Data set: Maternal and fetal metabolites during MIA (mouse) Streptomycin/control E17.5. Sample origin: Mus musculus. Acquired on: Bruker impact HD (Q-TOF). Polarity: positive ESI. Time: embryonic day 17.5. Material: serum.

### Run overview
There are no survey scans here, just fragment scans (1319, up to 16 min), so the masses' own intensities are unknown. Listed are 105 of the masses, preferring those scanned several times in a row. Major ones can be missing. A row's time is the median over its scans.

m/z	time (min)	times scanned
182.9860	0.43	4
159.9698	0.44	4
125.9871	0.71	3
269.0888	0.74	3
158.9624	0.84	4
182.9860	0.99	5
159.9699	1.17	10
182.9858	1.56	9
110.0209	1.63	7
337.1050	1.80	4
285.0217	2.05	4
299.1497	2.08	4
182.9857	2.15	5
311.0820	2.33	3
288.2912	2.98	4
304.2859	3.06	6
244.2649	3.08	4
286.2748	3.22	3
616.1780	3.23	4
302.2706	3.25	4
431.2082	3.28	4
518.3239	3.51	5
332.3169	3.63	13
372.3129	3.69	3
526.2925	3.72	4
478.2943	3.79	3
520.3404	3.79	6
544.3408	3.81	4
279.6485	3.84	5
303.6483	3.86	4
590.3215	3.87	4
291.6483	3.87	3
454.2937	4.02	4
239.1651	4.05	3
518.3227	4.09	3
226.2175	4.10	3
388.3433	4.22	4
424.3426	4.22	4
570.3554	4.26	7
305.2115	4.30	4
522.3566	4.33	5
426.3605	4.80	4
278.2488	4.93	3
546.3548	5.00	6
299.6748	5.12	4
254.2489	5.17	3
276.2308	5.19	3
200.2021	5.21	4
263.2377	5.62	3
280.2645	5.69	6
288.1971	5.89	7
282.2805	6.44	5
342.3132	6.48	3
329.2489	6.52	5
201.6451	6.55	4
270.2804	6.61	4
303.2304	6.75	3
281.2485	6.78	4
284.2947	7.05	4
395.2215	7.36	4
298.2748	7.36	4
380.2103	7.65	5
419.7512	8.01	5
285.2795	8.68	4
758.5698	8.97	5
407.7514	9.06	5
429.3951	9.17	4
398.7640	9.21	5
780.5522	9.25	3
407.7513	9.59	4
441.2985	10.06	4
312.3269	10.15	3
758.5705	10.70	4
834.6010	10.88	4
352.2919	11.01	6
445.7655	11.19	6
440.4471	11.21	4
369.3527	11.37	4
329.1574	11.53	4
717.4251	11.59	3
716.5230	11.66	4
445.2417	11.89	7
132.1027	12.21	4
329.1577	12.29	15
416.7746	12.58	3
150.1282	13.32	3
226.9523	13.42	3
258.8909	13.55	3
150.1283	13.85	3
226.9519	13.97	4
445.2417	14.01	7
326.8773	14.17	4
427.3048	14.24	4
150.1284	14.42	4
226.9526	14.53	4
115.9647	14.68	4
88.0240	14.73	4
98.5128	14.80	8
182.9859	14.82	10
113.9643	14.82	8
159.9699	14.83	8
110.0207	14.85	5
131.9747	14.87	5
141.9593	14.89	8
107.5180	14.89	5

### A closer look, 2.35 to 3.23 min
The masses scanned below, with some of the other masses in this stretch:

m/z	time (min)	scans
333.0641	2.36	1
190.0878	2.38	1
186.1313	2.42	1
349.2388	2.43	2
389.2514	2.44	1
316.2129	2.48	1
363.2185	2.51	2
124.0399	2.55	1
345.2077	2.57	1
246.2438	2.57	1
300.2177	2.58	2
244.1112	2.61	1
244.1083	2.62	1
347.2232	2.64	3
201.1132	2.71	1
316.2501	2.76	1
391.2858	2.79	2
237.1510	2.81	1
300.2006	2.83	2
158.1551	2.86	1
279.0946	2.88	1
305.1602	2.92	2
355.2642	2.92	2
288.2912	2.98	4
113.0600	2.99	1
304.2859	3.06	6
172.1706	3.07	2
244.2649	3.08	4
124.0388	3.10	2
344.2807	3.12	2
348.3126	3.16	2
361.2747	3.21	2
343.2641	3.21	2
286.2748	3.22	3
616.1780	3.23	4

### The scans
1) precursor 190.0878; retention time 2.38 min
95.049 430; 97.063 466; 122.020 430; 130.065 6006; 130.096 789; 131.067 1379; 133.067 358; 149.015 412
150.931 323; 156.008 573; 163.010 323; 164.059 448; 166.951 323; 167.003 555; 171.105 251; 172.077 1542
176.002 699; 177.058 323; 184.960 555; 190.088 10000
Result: Likely formula C11H11NO2 ([M+H]+, ion C11H12NO2+). Estimated probability 0.90. Likely class: Indoles and derivatives.
Assigned peaks:
  95.049 C6H7O+ loss of C5H5NO
  130.065 C9H8N+ loss of C2H4O2
  172.077 C11H10NO+ loss of H2O
  190.088 precursor
Ranked candidates for C11H11NO2 [M+H]+:
  Indole-3-propionic acid, O=C(O)CCc1c[nH]c2ccccc12: 34%
  not listed: 66%

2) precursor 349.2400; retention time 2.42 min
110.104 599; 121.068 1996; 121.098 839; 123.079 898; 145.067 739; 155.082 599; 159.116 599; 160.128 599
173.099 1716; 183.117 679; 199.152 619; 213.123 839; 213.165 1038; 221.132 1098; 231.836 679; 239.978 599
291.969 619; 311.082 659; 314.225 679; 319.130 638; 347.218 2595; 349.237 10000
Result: Best ion formula, uncertain: C21H33O4+. This scan alone may not settle the call.

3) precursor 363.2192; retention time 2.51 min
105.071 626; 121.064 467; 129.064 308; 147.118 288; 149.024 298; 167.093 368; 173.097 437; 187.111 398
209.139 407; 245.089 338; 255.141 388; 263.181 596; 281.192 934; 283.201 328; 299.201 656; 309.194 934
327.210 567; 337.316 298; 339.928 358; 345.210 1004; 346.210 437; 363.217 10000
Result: Ion formula C21H31O5+; adduct and structure open. This scan alone may not settle the call.

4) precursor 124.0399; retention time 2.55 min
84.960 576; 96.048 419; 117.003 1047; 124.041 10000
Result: Best ion formula, uncertain: C6H6NO2+.

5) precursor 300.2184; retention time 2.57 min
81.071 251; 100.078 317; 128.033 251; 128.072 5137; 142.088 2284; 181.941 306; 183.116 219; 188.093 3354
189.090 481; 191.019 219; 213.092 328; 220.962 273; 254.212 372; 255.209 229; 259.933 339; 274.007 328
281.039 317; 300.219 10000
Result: Likely formula C16H29NO4 ([M+H]+, ion C16H30NO4+). This scan alone may not settle the call. Estimated probability 0.78.
Assigned peaks:
  81.071 C6H9+
  128.072 C6H10NO2+
  183.116 C14H15+
  188.093 C8H14NO4+
  254.212 C15H28NO2+ loss of CH2O2
  300.219 precursor

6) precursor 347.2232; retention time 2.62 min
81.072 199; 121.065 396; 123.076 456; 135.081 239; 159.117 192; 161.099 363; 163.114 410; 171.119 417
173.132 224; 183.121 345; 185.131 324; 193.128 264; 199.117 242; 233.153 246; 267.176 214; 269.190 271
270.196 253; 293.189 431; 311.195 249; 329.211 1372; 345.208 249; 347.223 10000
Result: Ion formula C21H31O4+; adduct and structure open.

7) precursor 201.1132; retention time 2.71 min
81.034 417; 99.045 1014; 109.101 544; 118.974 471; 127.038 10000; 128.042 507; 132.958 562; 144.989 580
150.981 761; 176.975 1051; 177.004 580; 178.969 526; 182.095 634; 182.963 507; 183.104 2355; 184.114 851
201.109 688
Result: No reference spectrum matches. Formula: undetermined. Neutral losses: H2O to 183.104.

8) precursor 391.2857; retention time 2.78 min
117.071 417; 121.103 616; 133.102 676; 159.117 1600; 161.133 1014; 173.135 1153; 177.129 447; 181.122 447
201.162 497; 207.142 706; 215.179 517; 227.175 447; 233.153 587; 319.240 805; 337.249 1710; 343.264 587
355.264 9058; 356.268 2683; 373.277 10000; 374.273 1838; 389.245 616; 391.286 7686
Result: [M+H]+ of C24H38O4. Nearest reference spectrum 3a,7k-chenodeoxy-cholic-acid, CC(CCC(=O)O)C1CCC2C3C(=O)CC4CC(O)CCC4(C)C3CCC12C; the fit is partial, so an isomer is as likely. Class: Lipids and lipid-like molecules > Steroids and steroid derivatives.
Assigned peaks:
  159.117 C12H15+
  355.264 C24H35O2+ loss of 2 H2O
  373.277 C24H37O3+ loss of H2O
  391.286 precursor

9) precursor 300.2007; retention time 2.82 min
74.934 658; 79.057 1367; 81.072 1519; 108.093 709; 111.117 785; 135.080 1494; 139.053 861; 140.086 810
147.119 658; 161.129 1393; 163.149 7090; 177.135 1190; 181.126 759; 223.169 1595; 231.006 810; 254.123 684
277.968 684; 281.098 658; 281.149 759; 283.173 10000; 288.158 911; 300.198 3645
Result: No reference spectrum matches. Ranked ion formulas (unconfirmed): C16H30NO2S+ 0.15. Neutral losses: NH3 to 283.173.

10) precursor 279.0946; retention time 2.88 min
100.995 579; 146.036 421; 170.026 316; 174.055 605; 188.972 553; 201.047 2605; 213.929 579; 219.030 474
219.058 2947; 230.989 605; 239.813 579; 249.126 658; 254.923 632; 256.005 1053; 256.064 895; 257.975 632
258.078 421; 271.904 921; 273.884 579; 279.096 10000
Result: Best ion formula, uncertain: C18H16OP+. This scan alone may not settle the call.

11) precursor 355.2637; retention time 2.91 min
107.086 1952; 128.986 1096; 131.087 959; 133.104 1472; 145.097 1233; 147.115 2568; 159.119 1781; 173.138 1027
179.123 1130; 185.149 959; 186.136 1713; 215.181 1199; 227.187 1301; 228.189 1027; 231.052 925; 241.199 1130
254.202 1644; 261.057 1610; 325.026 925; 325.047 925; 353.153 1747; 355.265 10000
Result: Best ion formula, uncertain: C24H35O2+. Much of the strong signal is not assigned to this ion.

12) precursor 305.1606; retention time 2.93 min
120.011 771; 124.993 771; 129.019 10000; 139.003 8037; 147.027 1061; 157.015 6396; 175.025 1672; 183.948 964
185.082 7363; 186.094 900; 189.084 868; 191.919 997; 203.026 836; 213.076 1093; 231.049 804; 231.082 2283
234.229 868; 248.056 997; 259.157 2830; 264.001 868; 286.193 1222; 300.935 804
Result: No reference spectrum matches. Formula: undetermined. Neutral losses: CH2O2 to 259.157.

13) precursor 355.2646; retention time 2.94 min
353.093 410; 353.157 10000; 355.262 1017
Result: Best ion formula, uncertain: C24H35O2+. Another ion of the same compound would help confirm this. Much of the strong signal is not assigned to this ion.

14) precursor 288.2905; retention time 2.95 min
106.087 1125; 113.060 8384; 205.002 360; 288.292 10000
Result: Ion formula C17H38NO2+; adduct and structure open. This scan alone may not settle the call.

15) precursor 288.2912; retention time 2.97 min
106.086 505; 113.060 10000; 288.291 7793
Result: Ion formula C17H38NO2+; adduct and structure open.

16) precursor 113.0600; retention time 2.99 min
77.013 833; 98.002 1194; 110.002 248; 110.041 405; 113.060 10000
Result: Best ion formula, uncertain: C6H9O2+.

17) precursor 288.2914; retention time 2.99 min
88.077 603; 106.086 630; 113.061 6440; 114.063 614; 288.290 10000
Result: Best ion formula, uncertain: C17H38NO2+.

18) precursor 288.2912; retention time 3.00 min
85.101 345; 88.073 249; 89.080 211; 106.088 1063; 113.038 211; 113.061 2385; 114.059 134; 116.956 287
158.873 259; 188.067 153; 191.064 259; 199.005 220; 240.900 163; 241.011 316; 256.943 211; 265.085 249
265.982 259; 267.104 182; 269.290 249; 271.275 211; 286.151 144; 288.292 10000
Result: Best ion formula, uncertain: C17H38NO2+.

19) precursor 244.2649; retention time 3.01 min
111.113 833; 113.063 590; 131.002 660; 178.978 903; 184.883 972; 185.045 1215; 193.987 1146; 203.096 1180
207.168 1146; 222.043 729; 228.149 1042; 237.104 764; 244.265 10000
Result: Best ion formula, uncertain: C15H34NO+. This scan alone may not settle the call.

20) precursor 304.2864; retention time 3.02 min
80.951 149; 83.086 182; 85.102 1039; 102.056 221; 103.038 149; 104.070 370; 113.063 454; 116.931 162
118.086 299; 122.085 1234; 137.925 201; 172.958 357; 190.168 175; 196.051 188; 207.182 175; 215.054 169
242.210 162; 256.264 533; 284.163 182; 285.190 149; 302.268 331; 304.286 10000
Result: Best ion formula, uncertain: C17H38NO3+. This scan alone may not settle the call.

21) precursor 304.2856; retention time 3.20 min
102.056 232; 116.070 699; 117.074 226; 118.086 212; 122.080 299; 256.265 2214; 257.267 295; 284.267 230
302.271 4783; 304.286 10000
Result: Likely formula C17H37NO3 ([M+H]+, ion C17H38NO3+).

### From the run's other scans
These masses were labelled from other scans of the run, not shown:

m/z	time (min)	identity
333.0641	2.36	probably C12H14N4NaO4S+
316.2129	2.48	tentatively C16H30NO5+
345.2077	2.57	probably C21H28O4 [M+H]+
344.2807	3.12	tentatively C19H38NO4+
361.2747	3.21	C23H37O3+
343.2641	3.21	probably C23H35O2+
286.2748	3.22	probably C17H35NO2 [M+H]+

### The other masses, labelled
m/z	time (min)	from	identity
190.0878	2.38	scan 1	probably C11H11NO2 [M+H]+
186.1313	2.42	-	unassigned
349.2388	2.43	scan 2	tentatively C21H33O4+
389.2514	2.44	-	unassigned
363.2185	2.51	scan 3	probably C21H31O5+
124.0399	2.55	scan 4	tentatively C6H6NO2+
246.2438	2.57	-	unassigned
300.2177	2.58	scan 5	probably C16H29NO4 [M+H]+
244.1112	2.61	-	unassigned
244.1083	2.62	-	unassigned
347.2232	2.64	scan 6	probably C21H31O4+
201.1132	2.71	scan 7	unassigned
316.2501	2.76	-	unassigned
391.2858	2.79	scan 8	tentatively 3a,7k-chenodeoxy-cholic-acid or an isomer, C24H38O4 [M+H]+
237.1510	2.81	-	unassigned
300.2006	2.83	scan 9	unassigned
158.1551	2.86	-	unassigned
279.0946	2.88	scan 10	tentatively C18H16OP+
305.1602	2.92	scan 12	unassigned
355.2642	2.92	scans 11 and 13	tentatively C24H35O2+ (the spectrum may be mixed)
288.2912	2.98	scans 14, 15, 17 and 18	probably C17H38NO2+
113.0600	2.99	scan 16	tentatively C6H9O2+
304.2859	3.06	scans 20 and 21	probably C17H37NO3 [M+H]+
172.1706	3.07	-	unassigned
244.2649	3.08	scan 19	tentatively C15H34NO+
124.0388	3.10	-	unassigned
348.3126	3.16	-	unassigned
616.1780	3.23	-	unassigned